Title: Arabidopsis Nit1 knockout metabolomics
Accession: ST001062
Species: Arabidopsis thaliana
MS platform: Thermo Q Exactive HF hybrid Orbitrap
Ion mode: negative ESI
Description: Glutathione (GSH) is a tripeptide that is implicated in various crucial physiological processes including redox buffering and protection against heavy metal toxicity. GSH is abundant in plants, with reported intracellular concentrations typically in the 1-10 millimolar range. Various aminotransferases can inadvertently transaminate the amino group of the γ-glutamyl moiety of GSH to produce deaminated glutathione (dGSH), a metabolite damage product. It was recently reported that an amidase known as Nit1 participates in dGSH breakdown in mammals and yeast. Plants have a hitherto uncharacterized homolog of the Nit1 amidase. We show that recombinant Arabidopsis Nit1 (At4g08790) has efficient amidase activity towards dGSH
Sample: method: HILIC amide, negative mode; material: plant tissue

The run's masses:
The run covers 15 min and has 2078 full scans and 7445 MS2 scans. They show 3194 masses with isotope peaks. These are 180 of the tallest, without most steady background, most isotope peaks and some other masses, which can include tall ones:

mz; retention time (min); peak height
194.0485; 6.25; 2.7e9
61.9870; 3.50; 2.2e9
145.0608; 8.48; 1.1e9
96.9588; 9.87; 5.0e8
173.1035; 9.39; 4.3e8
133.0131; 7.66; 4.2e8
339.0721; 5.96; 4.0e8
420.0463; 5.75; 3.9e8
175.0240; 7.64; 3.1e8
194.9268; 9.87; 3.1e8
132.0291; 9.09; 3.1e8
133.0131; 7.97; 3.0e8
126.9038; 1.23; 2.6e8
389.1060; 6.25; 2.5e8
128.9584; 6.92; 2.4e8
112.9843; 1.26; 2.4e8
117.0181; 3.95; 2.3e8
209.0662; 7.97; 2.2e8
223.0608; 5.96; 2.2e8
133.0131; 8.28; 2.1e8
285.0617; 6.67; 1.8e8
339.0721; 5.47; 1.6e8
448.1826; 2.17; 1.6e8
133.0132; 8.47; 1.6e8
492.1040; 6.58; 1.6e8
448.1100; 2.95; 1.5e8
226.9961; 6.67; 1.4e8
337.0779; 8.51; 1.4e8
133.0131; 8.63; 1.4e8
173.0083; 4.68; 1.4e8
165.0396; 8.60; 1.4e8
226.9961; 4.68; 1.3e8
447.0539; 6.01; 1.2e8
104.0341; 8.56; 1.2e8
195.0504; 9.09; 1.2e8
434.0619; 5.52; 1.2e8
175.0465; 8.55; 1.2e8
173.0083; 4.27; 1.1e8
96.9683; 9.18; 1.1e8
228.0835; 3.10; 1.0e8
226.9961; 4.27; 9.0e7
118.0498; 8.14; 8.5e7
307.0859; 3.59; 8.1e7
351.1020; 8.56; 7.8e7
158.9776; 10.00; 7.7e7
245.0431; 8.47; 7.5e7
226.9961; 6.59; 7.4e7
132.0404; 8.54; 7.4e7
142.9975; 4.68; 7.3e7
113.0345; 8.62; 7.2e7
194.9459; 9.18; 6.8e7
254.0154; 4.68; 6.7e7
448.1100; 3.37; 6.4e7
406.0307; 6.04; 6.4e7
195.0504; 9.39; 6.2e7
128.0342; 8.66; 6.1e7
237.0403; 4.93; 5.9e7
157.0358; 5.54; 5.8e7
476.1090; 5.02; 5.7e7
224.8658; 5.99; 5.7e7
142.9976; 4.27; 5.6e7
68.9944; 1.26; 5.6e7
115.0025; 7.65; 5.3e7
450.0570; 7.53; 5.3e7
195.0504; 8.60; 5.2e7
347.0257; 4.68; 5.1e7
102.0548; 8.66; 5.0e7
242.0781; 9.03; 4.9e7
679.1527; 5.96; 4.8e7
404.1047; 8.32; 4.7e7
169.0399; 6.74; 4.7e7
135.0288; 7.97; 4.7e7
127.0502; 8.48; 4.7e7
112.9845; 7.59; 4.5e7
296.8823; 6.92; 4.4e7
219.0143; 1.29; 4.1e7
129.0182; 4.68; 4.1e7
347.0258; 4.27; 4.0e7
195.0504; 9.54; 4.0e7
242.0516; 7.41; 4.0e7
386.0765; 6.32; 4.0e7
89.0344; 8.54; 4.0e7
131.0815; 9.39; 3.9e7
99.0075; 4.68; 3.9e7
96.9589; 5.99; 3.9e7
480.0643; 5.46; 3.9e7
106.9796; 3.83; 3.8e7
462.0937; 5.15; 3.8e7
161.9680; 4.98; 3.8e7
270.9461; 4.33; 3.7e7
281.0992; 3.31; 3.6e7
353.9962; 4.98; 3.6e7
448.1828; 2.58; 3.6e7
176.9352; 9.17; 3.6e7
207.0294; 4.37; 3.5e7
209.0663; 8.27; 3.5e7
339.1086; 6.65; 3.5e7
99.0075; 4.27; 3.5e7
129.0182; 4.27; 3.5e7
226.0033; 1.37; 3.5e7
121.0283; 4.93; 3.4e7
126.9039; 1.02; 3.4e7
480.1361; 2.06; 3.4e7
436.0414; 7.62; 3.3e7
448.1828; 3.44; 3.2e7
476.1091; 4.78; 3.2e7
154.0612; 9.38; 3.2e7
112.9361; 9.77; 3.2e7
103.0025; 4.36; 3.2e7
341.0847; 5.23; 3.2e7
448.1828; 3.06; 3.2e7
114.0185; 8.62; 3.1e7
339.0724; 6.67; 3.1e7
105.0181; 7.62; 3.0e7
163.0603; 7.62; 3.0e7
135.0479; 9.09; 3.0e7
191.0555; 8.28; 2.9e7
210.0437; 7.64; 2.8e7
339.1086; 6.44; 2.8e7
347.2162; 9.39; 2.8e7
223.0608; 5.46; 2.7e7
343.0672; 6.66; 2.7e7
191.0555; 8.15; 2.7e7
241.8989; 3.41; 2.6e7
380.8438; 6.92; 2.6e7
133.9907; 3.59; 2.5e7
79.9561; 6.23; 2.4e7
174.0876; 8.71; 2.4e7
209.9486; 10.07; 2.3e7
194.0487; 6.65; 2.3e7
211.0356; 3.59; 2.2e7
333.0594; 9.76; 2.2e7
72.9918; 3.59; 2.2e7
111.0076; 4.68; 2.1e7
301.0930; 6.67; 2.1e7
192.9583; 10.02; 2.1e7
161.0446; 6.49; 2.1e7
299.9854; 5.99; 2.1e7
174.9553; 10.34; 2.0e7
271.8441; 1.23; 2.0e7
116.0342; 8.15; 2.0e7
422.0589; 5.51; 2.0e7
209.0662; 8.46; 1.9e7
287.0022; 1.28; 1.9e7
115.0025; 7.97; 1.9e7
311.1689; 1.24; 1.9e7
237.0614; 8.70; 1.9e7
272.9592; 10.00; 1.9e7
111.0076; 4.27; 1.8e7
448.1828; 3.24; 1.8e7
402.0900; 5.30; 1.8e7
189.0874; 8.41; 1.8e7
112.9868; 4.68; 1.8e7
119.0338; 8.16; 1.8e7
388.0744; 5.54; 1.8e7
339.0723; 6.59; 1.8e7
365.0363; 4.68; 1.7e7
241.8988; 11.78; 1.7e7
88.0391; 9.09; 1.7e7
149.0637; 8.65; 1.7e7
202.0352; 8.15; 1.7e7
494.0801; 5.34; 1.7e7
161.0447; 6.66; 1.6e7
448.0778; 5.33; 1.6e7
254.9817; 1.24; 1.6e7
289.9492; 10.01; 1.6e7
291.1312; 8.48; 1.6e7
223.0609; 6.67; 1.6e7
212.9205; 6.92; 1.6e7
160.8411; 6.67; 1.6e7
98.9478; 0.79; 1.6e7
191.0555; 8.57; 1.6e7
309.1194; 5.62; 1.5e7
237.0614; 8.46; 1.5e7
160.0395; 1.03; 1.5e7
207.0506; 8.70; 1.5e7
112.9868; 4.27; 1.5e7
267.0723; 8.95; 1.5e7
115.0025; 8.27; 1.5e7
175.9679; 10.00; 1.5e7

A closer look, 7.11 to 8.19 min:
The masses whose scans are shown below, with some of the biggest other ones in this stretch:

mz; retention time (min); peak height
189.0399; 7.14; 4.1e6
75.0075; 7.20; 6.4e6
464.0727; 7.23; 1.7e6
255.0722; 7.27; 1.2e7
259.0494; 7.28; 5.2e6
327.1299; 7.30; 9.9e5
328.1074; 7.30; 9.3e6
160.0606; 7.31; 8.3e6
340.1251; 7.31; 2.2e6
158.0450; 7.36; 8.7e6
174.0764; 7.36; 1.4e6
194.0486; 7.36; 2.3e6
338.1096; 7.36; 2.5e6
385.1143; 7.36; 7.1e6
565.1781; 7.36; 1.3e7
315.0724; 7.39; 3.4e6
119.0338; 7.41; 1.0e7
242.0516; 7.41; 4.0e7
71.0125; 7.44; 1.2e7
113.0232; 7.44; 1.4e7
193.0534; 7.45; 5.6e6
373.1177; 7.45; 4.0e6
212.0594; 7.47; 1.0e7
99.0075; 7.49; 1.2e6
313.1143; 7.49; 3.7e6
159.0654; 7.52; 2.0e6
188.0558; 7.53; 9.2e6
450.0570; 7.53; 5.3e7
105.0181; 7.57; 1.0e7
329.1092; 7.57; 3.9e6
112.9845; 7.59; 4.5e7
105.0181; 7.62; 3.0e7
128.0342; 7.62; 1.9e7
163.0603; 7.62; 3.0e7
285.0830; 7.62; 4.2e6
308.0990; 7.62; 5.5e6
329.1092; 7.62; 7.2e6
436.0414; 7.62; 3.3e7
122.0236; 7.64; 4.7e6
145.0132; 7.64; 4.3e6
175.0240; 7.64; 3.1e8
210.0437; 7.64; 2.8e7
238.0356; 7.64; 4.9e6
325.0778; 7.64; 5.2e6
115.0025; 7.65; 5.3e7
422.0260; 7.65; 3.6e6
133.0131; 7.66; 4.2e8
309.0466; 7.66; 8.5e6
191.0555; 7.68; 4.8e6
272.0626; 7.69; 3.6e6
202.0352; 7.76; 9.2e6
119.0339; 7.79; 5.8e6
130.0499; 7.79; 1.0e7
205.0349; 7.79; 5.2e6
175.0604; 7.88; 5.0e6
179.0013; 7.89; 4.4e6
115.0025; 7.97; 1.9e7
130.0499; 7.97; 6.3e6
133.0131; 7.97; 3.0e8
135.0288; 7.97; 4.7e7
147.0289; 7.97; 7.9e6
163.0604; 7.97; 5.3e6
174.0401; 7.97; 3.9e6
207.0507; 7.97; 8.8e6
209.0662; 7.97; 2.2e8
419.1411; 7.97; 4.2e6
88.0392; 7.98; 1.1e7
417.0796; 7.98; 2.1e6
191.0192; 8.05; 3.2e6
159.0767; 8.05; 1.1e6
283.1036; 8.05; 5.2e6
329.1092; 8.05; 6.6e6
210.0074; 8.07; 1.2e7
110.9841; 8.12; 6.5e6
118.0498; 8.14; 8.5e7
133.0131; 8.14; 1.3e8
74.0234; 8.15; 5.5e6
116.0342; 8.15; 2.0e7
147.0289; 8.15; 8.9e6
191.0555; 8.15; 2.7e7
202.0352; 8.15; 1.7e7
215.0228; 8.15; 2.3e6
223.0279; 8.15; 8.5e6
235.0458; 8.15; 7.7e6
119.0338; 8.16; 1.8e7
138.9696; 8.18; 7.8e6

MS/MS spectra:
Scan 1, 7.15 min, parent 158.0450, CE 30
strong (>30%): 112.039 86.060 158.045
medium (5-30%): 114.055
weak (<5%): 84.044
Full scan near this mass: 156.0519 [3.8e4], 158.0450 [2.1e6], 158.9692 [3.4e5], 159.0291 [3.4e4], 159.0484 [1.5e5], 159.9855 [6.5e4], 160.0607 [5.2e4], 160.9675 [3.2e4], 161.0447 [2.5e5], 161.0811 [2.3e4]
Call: Ion formula C6H8NO4-; adduct and structure open.
Peak assignments: 158.045 = precursor; 114.055 = C5H8NO2-; 112.039 = C5H6NO2-; 86.060 = C4H8NO-

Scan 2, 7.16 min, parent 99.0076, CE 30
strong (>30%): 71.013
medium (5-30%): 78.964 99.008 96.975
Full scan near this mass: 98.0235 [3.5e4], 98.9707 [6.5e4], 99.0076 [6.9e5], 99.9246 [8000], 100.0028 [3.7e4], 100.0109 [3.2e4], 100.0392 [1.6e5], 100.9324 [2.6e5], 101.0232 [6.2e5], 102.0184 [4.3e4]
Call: Ion formula C4H3O3-; adduct and structure open.
Peak assignments: 99.008 = precursor; 71.013 = C3H3O2-

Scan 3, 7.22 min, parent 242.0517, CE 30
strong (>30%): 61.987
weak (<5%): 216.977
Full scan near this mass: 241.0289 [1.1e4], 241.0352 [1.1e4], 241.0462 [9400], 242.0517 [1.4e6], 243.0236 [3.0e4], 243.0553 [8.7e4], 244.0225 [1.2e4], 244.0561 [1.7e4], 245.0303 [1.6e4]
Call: Best ion formula, uncertain: C6H12NO9-.

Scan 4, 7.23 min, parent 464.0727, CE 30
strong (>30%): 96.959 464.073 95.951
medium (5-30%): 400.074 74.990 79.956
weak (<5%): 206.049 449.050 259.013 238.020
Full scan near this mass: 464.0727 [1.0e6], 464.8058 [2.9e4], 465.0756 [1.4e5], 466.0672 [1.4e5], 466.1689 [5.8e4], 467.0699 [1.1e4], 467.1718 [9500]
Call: [M-H]- of (Methylsulfinyl)hexyl glucosinolate (C14H27NO10S3); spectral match. C[S+]([O-])CCCCCCC(=NOS(=O)(=O)O)SC1OC(CO)C(O)C(O)C1O.
Peak assignments: 464.073 = precursor; 96.959 = HO4S- hydrogen sulfate; 74.990 = C2H3OS-

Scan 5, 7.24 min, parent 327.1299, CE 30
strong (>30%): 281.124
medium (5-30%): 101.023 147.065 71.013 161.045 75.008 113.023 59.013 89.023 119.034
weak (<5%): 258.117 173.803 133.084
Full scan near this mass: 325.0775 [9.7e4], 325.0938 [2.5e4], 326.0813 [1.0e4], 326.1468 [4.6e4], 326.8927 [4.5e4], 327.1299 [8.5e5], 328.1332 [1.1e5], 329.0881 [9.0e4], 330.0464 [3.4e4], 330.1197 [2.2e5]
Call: Ion formula C12H23O10-; adduct and structure open.
Peak assignments: 161.045 = C6H9O5-; 147.065 = C6H11O4-; 119.034 = C4H7O4-; 113.023 = C5H5O3-; 101.023 = C4H5O3-; 89.023 = C3H5O3-; 75.008 = C2H3O3-; 71.013 = C3H3O2-; 59.013 = C2H3O2-

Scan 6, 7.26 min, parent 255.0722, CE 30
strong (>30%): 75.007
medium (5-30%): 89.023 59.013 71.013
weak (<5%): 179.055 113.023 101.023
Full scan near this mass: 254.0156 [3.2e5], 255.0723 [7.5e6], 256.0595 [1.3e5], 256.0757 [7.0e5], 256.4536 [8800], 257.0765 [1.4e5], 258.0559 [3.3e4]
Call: Best ion formula, uncertain: C8H15O9-.
Candidates for C8H16O9 [M-H]-, with the chance of each: O=C(CO)OC(O)C(O)C(O)C(O)C(O)CO (19%); 2,3,4,5,6,7,8-heptahydroxyoctanoic acid, O=C(O)C(O)C(O)C(O)C(O)C(O)C(O)CO (8%); 2-[(2R,3S,4R,5R)-1,2,3,4,5,6-hexahydroxyhexoxy]acetic acid, O=C(O)COC(O)C(O)C(O)C(O)C(O)CO (7%); none of these (66%)
Peak assignments: 89.023 = C3H5O3-; 75.007 = C2H3O3-; 71.013 = C3H3O2-; 59.013 = C2H3O2-

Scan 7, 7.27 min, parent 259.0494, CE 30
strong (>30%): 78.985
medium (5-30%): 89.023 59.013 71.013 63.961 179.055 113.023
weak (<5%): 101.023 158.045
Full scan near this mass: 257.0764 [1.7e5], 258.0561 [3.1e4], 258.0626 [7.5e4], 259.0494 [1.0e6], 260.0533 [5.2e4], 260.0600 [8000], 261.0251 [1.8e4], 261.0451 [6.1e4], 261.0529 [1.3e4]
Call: Tentatively 1-methylsulfonylhexane-1,2,3,4,5,6-hexol, CS(=O)(=O)C(O)C(O)C(O)C(O)C(O)CO (C7H16O8S, [M-H]-).
Candidates for C7H16O8S [M-H]-, with the chance of each: 1-methylsulfonylhexane-1,2,3,4,5,6-hexol, CS(=O)(=O)C(O)C(O)C(O)C(O)C(O)CO (68%); none of these (32%)
Peak assignments: 179.055 = C6H11O6-; 113.023 = C5H5O3-; 101.023 = C4H5O3-; 89.023 = C3H5O3-; 78.985 = CH3O2S-; 71.013 = C3H3O2-; 59.013 = C2H3O2-

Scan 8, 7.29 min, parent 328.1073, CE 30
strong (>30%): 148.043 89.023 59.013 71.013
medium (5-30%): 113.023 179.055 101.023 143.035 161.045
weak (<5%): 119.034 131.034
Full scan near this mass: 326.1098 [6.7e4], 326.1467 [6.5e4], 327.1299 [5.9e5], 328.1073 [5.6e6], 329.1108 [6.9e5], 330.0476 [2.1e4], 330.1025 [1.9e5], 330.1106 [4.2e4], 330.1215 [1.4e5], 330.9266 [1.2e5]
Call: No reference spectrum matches. Tentative formulas, best first: C11H22NO8S- 0.60; C11H24NO6P2- 0.19. Assuming C11H22NO8S-: assigned ions: 179.055 C6H11O6-, 161.045 C6H9O5-, 148.043 C5H10NO2S-, 143.035 C6H7O4-, 119.034 C4H7O4-, 113.023 C5H5O3-, 101.023 C4H5O3-, 89.023 C3H5O3-, 71.013 C3H3O2-, 59.013 C2H3O2-. Losses from the precursor: C6H12O6 to 148.043.

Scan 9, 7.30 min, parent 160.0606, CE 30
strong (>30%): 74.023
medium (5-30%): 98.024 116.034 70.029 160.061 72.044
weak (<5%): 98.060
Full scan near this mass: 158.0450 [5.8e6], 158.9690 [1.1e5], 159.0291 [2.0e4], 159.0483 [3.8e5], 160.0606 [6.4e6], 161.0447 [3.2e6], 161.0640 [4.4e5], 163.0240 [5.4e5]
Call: C6H11NO4, [M-H]-, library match (level 2). SMILES CC(O)=NC(C(=O)O)C(C)O.
Peak assignments: 160.061 = precursor; 116.034 = C4H6NO3-; 98.024 = C4H4NO2-; 74.023 = C2H4NO2- glycinate; 72.044 = C3H6NO-; 70.029 = C3H4NO-

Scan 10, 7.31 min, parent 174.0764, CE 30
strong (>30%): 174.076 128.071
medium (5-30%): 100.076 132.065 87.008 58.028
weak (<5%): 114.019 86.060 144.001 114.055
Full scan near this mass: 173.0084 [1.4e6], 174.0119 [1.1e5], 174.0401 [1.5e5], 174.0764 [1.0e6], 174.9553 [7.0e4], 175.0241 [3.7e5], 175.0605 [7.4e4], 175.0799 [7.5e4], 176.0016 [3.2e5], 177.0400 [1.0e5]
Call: Ion formula C7H12NO4-; adduct and structure open.
Peak assignments: 174.076 = precursor; 132.065 = C5H10NO3-; 128.071 = C6H10NO2-; 114.019 = C4H4NO3-; 100.076 = C5H10NO-; 87.008 = C3H3O3-; 86.060 = C4H8NO-; 58.028 = C2H4NO-

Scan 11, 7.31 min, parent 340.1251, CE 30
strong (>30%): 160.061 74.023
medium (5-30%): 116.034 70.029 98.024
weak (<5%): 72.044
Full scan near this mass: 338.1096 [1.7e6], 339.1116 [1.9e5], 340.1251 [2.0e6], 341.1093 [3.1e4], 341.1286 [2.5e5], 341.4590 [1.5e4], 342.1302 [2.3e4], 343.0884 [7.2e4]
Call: Best ion formula, uncertain: C12H22NO10-. This ion alone may not settle the call.
Peak assignments: 160.061 = C6H10NO4-; 116.034 = C4H6NO3-; 98.024 = C4H4NO2-; 74.023 = C2H4NO2-; 70.029 = C3H4NO-

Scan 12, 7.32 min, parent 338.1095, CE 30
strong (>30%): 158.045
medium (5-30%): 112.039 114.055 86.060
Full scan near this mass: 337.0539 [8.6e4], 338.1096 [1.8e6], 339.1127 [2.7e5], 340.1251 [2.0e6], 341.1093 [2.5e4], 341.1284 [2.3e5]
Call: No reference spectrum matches. Tentative formulas, best first: C12H20NO10- 0.86. The first would be C12H21NO10 as [M-H]-. Assuming C12H20NO10-: fragment formulas: 158.045 C6H8NO4-, 114.055 C5H8NO2-, 112.039 C5H6NO2-, 86.060 C4H8NO-. Losses from the precursor: C6H12O6 to 158.045.

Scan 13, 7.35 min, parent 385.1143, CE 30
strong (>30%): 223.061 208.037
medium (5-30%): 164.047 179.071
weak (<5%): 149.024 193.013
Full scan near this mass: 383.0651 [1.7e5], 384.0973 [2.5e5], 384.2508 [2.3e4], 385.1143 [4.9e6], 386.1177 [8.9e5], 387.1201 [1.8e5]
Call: [M-H]- of C17H22O10; a weak lead is Sinapic acid O-glucoside, COc1cc(C=CC(=O)O)cc(OC)c1OC1OC(CO)C(O)C(O)C1O or something close to it.
Candidates for C17H22O10 [M-H]-, with the chance of each: Sinapic acid O-glucoside, COc1cc(C=CC(=O)O)cc(OC)c1OC1OC(CO)C(O)C(O)C1O (31%); Sinapoylhexoside, COc1cc(C=CC(=O)OC2OC(CO)C(O)C(O)C2O)cc(OC)c1O (16%); none of these (53%)
Peak assignments: 223.061 = C11H11O5-; 179.071 = C10H11O3-; 149.024 = C8H5O3-

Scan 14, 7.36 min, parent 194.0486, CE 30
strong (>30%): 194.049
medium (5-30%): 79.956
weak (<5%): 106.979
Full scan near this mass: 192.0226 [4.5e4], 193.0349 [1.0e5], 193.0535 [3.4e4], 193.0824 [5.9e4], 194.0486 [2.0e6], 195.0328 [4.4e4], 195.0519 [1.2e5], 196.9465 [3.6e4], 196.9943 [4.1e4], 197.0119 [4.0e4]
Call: C6H13NO4S, seen as [M-H]-; assigned to MES, O=S(=O)(O)CCN1CCOCC1.
Candidates for C6H13NO4S [M-H]-, with the chance of each: MES, O=S(=O)(O)CCN1CCOCC1 (91%); none of these (9%)
Peak assignments: 194.049 = precursor; 106.979 = C2H3O3S-

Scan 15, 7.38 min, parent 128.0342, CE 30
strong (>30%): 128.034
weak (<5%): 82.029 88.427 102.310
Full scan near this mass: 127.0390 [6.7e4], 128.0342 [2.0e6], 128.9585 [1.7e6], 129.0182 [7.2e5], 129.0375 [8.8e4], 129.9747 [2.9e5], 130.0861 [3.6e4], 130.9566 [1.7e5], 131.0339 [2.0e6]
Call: Ion formula C5H6NO3-; adduct and structure open. This scan alone may not settle the call.

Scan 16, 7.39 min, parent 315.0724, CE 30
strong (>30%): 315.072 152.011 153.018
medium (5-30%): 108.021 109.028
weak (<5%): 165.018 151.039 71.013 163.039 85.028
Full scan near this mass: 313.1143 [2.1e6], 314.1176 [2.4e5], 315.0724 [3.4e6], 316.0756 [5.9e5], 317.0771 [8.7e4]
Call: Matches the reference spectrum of gentisic acid 5-O-beta-glucoside. Formula C13H16O9, ion [M-H]-, structure O=C(O)c1cc(OC2OC(CO)C(O)C(O)C2O)ccc1O. Isomers are not excluded.
Peak assignments: 315.072 = precursor; 165.018 = C8H5O4-; 163.039 = C9H7O3-; 153.018 = C7H5O4-; 151.039 = C8H7O3-; 109.028 = C6H5O2-; 85.028 = C4H5O2-; 71.013 = C3H3O2-

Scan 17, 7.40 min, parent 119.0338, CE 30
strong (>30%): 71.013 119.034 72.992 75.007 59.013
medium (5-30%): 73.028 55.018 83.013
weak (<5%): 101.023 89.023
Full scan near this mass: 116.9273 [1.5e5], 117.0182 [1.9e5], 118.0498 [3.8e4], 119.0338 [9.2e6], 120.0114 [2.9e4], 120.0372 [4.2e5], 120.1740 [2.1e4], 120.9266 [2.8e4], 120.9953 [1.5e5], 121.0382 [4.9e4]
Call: Ion formula C4H7O4-; adduct and structure open.
Peak assignments: 119.034 = precursor; 101.023 = C4H5O3-; 89.023 = C3H5O3-; 83.013 = C4H3O2-; 75.007 = C2H3O3-; 73.028 = C3H5O2-; 72.992 = C2HO3-; 71.013 = C3H3O2-; 59.013 = C2H3O2-; 55.018 = C3H3O-

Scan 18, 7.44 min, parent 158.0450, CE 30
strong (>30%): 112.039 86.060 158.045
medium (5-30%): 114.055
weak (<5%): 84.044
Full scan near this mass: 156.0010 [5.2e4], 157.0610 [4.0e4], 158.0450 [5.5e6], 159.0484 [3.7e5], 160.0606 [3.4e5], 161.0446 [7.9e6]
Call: Ion formula C6H8NO4-; adduct and structure open.
Peak assignments: 158.045 = precursor; 114.055 = C5H8NO2-; 112.039 = C5H6NO2-; 86.060 = C4H8NO-

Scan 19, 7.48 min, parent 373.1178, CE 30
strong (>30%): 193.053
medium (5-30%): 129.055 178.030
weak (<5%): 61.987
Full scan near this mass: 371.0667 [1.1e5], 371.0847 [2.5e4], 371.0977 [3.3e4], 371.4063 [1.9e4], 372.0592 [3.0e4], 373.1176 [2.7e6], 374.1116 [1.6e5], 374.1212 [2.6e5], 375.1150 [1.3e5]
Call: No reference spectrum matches. Tentative formulas, best first: C14H21N4O6S- 0.19. Losses from the precursor: C6H12O6 to 193.053.

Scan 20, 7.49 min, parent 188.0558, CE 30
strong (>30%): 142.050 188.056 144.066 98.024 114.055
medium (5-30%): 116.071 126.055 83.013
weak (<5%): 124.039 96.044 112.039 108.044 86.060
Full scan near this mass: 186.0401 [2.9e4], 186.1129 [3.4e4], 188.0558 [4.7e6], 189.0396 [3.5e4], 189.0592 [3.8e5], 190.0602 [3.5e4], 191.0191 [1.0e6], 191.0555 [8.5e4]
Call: Ion formula C7H10NO5-; adduct and structure open.
Peak assignments: 188.056 = precursor; 144.066 = C6H10NO3-; 142.050 = C6H8NO3-; 126.055 = C6H8NO2-; 124.039 = C6H6NO2-; 116.071 = C5H10NO2-; 114.055 = C5H8NO2-; 98.024 = C4H4NO2-; 83.013 = C4H3O2-

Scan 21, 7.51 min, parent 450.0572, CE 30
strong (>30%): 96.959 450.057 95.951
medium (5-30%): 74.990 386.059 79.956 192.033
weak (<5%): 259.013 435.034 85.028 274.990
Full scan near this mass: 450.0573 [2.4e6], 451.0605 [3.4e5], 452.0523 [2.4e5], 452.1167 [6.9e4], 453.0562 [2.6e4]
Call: [M-H]- of (Methylsulfinyl)pentyl glucosinolate (C13H25NO10S3); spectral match. CS(=O)CCCCCC(=NOS(=O)(=O)O)SC1OC(CO)C(O)C(O)C1O.
Peak assignments: 450.057 = precursor; 259.013 = C7H15O4S3-; 192.033 = C6H10NO4S-; 96.959 = HO4S- hydrogen sulfate; 74.990 = C2H3OS-

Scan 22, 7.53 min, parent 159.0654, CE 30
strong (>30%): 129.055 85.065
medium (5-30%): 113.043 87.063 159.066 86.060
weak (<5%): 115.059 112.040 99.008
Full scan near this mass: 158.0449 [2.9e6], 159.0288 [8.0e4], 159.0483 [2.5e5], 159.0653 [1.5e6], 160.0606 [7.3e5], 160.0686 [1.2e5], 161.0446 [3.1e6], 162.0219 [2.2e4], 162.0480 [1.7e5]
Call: C7H11O4-; most likely C7H12O4 as [M-H]-. No structure assigned.
Peak assignments: 159.066 = precursor; 129.055 = C6H9O3-; 85.065 = C5H9O-

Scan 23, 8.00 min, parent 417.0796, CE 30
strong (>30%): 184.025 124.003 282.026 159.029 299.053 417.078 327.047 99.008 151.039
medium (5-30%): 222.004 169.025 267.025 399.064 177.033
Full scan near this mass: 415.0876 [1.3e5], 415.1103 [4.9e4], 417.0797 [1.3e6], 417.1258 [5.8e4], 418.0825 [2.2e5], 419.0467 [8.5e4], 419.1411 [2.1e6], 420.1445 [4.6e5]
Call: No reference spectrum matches. No confident formula. Losses from the precursor: H2O to 399.064. Fragments with one fitting formula: 99.008 C4H3O3-.

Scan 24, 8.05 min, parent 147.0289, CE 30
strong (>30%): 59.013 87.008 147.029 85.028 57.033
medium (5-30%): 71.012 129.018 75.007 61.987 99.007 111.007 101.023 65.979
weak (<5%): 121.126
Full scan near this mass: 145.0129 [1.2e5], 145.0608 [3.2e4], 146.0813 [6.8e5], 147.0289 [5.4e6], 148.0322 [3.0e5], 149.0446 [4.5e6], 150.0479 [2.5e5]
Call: Ion formula C5H7O5-; adduct and structure open.
Peak assignments: 147.029 = precursor; 129.018 = C5H5O4-; 111.007 = C5H3O3-; 101.023 = C4H5O3-; 99.007 = C4H3O3-; 87.008 = C3H3O3-; 85.028 = C4H5O2-; 75.007 = C2H3O3-; 71.012 = C3H3O2-; 59.013 = C2H3O2-; 57.033 = C3H5O-

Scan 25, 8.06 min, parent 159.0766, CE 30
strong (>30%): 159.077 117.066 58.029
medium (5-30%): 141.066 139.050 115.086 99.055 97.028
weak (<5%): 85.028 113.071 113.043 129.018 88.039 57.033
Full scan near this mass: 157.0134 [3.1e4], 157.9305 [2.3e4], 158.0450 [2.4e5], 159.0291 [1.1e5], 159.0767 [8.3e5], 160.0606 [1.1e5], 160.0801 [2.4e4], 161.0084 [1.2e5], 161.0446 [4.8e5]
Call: Best ion formula, uncertain: C6H11N2O3-.
Peak assignments: 159.077 = precursor; 141.066 = C6H9N2O2-; 117.066 = C4H9N2O2-; 115.086 = C5H11N2O-; 99.055 = C4H7N2O-; 97.028 = C5H5O2-; 85.028 = C4H5O2-; 58.029 = C2H4NO-

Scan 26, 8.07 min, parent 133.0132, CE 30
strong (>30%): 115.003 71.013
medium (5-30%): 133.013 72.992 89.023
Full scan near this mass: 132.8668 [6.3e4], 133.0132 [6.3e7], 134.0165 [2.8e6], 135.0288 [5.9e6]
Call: Ion formula C4H5O5-; adduct and structure open.
Peak assignments: 133.013 = precursor; 115.003 = C4H3O4-; 89.023 = C3H5O3-; 72.992 = C2HO3-; 71.013 = C3H3O2-

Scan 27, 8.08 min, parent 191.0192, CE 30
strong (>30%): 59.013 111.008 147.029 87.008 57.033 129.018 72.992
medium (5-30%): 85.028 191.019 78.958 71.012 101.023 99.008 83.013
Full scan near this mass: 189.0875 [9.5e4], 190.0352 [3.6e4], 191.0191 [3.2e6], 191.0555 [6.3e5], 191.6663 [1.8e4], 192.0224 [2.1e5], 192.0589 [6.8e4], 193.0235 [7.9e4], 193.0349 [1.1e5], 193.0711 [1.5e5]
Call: C6H7O7-; most likely C6H8O7 as [M-H]-. No structure assigned.
Candidates for C6H8O7 [M-H]-, with the chance of each: Citric acid, O=C(O)CC(O)(CC(=O)O)C(=O)O (43%); Isocitric acid, O=C(O)CC(C(=O)O)C(O)C(=O)O (8%); 2,3,4,5-tetrahydroxy-6-oxohex-2-enoic acid, O=CC(O)C(O)C(O)=C(O)C(=O)O (7%); none of these (42%)
Peak assignments: 191.019 = precursor; 147.029 = C5H7O5-; 129.018 = C5H5O4-; 111.008 = C5H3O3-; 101.023 = C4H5O3-; 99.008 = C4H3O3-; 87.008 = C3H3O3-; 85.028 = C4H5O2-; 83.013 = C4H3O2-; 72.992 = C2HO3-; 71.012 = C3H3O2-; 59.013 = C2H3O2-; 57.033 = C3H5O-

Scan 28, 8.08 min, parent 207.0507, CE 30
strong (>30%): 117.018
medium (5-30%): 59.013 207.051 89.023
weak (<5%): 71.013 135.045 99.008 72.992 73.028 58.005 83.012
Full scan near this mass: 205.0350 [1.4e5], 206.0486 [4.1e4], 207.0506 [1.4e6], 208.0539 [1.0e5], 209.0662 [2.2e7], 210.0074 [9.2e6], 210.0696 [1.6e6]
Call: Ion formula C7H11O7-; adduct and structure open.
Peak assignments: 207.051 = precursor; 117.018 = C4H5O4-; 89.023 = C3H5O3-; 71.013 = C3H3O2-; 59.013 = C2H3O2-

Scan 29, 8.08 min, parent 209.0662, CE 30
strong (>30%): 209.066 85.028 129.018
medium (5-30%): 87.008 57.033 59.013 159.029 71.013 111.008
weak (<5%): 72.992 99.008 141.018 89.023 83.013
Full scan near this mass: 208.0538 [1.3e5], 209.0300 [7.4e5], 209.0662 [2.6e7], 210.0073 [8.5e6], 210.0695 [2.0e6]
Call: C7H13O7-; most likely C7H14O7 as [M-H]-. No structure assigned.
Candidates for C7H14O7 [M-H]-, with the chance of each: 2,4,5,6-tetrahydroxy-3-methoxyhexanoic acid, COC(C(O)C(=O)O)C(O)C(O)CO (in silico) (12%); COC(CO)C(O)C(O)C(O)C(=O)O (in silico) (3%); none of these (85%)
Peak assignments: 209.066 = precursor; 159.029 = C6H7O5-; 141.018 = C6H5O4-; 129.018 = C5H5O4-; 111.008 = C5H3O3-; 99.008 = C4H3O3-; 89.023 = C3H5O3-; 87.008 = C3H3O3-; 85.028 = C4H5O2-; 83.013 = C4H3O2-; 72.992 = C2HO3-; 71.013 = C3H3O2-; 59.013 = C2H3O2-; 57.033 = C3H5O-

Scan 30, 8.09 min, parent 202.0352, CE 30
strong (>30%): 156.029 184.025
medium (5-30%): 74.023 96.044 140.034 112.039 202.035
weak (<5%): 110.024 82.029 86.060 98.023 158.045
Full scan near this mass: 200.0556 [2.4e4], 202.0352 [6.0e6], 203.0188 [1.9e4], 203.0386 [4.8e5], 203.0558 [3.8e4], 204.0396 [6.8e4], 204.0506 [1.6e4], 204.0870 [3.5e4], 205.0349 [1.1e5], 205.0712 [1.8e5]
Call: Ion formula C7H8NO6-; adduct and structure open.
Peak assignments: 202.035 = precursor; 184.025 = C7H6NO5-; 156.029 = C6H6NO4-; 140.034 = C6H6NO3-; 112.039 = C5H6NO2-; 110.024 = C5H4NO2-; 96.044 = C5H6NO-; 86.060 = C4H8NO-; 82.029 = C4H4NO-; 74.023 = C2H4NO2-

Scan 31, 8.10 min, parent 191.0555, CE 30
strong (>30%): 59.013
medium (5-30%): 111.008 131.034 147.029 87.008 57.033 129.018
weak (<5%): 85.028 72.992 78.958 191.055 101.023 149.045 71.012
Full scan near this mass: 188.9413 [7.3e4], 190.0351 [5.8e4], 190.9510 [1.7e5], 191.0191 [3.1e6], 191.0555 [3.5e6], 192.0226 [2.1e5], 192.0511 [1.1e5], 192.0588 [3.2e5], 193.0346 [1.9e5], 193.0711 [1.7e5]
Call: Ion formula C7H11O6-; adduct and structure open.
Peak assignments: 191.055 = precursor; 147.029 = C5H7O5-; 131.034 = C5H7O4-; 129.018 = C5H5O4-; 111.008 = C5H3O3-; 87.008 = C3H3O3-; 85.028 = C4H5O2-; 72.992 = C2HO3-; 59.013 = C2H3O2-; 57.033 = C3H5O-

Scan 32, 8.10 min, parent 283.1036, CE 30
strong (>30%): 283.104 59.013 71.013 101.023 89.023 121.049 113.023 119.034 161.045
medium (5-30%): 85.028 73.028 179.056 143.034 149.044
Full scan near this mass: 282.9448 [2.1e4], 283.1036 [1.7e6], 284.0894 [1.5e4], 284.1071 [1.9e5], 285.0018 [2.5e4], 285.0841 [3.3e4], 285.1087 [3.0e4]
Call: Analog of Trehalose (OCC1OC(OC2OC(CO)C(O)C(O)C2O)C(O)C(O)C1O); mass difference -58.0055, -C2H2O2. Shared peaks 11, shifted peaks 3. So [M-H]- of C10H20O9.
Peak assignments: 283.104 = precursor; 179.056 = C6H11O6-; 161.045 = C6H9O5-; 149.044 = C5H9O5-; 143.034 = C6H7O4-; 121.049 = C4H9O4-; 119.034 = C4H7O4-; 113.023 = C5H5O3-; 101.023 = C4H5O3-; 89.023 = C3H5O3-; 85.028 = C4H5O2-; 73.028 = C3H5O2-; 71.013 = C3H3O2-; 59.013 = C2H3O2-

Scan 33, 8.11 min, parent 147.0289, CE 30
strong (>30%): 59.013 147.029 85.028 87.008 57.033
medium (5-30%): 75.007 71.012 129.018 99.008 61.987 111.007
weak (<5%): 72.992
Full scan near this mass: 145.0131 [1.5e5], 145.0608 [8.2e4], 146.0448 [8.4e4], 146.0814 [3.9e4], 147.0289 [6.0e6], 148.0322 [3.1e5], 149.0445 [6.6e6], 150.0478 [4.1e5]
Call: Ion formula C5H7O5-; adduct and structure open.
Peak assignments: 147.029 = precursor; 129.018 = C5H5O4-; 111.007 = C5H3O3-; 99.008 = C4H3O3-; 87.008 = C3H3O3-; 85.028 = C4H5O2-; 75.007 = C2H3O3-; 72.992 = C2HO3-; 71.012 = C3H3O2-; 59.013 = C2H3O2-; 57.033 = C3H5O-

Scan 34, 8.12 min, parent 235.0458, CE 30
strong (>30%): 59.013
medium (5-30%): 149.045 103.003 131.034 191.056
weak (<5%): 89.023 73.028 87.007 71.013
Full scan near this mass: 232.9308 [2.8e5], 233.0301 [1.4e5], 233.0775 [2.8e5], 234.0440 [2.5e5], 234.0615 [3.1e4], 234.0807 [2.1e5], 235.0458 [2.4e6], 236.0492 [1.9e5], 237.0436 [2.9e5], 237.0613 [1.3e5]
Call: C8H11O8-; most likely C8H12O8 as [M-H]-. No structure assigned.
Peak assignments: 191.056 = C7H11O6-; 149.045 = C5H9O5-; 131.034 = C5H7O4-; 103.003 = C3H3O4-; 59.013 = C2H3O2-

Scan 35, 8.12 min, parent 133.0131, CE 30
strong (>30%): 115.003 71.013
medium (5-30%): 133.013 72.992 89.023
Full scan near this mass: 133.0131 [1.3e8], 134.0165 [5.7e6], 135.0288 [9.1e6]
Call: Ion formula C4H5O5-; adduct and structure open.
Peak assignments: 133.013 = precursor; 115.003 = C4H3O4-; 89.023 = C3H5O3-; 72.992 = C2HO3-; 71.013 = C3H3O2-

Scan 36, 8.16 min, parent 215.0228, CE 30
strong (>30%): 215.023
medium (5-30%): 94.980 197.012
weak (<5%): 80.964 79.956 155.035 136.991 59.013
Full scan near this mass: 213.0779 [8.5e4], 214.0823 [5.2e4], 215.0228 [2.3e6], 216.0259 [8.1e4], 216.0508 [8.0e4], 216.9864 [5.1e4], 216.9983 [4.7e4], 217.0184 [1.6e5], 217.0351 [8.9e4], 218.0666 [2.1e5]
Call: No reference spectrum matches. Tentative formulas, best first: C5H11O7S- 0.89. The first would be C5H12O7S as [M-H]-. Assuming C5H11O7S-: fragment formulas: 197.012 C5H9O6S-, 94.980 CH3O3S-, 80.964 HO3S-.

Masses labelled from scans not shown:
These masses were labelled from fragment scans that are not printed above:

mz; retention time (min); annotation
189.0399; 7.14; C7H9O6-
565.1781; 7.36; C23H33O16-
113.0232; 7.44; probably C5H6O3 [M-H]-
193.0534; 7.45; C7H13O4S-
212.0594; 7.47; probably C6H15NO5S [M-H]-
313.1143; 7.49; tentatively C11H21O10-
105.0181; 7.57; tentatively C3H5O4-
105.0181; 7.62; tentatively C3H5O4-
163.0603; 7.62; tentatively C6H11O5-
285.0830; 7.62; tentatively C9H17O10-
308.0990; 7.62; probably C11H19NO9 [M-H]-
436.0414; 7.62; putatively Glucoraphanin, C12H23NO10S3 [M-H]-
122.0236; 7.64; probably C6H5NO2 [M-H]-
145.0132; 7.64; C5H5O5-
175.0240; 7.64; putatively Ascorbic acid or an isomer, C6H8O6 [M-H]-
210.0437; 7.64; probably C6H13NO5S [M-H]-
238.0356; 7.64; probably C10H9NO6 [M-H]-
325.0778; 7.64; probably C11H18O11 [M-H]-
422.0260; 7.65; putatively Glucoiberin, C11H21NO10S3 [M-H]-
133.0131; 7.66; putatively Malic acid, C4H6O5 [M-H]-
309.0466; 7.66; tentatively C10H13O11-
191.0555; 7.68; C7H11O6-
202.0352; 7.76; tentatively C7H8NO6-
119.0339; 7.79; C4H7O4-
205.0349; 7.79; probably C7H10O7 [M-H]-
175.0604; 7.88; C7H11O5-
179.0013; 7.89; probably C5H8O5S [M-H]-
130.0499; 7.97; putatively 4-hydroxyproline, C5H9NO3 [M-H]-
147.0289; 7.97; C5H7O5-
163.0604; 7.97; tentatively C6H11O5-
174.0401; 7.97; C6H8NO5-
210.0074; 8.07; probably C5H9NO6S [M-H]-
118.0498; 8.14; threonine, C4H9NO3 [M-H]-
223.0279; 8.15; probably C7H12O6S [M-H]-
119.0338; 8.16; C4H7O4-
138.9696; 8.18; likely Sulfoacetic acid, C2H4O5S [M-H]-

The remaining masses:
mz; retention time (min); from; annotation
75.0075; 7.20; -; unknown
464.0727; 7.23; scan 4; putatively (Methylsulfinyl)hexyl glucosinolate, C14H27NO10S3 [M-H]-
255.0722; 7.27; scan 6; tentatively C8H15O9-
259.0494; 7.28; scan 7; tentatively 1-methylsulfonylhexane-1,2,3,4,5,6-hexol, C7H16O8S [M-H]-
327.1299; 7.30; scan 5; C12H23O10-
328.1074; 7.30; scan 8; unknown
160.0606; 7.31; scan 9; putatively CC(O)=NC(C(=O)O)C(C)O, C6H11NO4 [M-H]-
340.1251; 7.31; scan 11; tentatively C12H22NO10-
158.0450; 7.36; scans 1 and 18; C6H8NO4-
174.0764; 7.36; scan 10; C7H12NO4-
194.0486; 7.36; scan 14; MES, C6H13NO4S [M-H]-, usually a lab contaminant
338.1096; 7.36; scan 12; unknown
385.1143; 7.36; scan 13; tentatively Sinapic acid O-glucoside or an isomer, C17H22O10 [M-H]-
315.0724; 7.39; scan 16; putatively gentisic acid 5-O-beta-glucoside or an isomer, C13H16O9 [M-H]-
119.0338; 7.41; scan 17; C4H7O4-
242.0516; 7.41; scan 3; tentatively C6H12NO9-
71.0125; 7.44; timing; probably an in-source fragment of the molecule that gives 119.0338 (C4H7O4-)
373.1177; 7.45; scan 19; unknown
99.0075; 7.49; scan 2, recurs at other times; C4H3O3- (perhaps background, or a peak's tail)
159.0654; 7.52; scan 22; probably C7H12O4 [M-H]-
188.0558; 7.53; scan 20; C7H10NO5-
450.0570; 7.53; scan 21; putatively (Methylsulfinyl)pentyl glucosinolate, C13H25NO10S3 [M-H]-
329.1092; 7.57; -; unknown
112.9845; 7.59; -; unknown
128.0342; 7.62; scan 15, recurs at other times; probably C5H6NO3- (perhaps background, or a peak's tail)
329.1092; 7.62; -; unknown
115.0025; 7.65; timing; probably [M-H-H2O]- of the molecule that gives 133.0131 (putatively Malic acid)
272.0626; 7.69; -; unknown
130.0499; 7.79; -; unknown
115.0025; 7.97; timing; probably an in-source fragment of the molecule that gives 133.0131 (C4H5O5-)
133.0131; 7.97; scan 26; C4H5O5-
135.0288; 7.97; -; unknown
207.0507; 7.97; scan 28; C7H11O7-
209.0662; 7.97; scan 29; probably C7H14O7 [M-H]-
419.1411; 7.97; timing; probably [2M-H]- of the molecule that gives 209.0662 (C7H14O7)
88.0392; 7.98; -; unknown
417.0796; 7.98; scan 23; unknown
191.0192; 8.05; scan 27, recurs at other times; probably C6H8O7 [M-H]- (perhaps background, or a peak's tail)
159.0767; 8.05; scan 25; tentatively C6H11N2O3-
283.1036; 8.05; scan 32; probably C10H20O9 [M-H]-
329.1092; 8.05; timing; probably [M+HCOO]- of the molecule that gives 283.1036 (C10H20O9)
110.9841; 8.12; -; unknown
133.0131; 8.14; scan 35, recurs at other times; C4H5O5- (perhaps background, or a peak's tail)
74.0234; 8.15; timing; probably an in-source fragment of the molecule that gives 202.0352 (C7H8NO6-)
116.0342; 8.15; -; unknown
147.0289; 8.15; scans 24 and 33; C5H7O5-
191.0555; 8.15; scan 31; C7H11O6-
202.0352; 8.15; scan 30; C7H8NO6-
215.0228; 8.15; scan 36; unknown
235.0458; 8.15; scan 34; probably C8H12O8 [M-H]-

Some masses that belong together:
- At 7.66 min, 2 masses probably come from one molecule, putatively Malic acid (C4H6O5): 133.0131 [M-H]- and 115.0025 [M-H-H2O]-.
- At 7.97 min, 2 masses probably come from one molecule, C7H14O7: 209.0662 [M-H]- and 419.1411 [2M-H]-.
- At 8.05 min, 2 masses probably come from one molecule, C10H20O9: 283.1036 [M-H]- and 329.1092 [M+HCOO]-.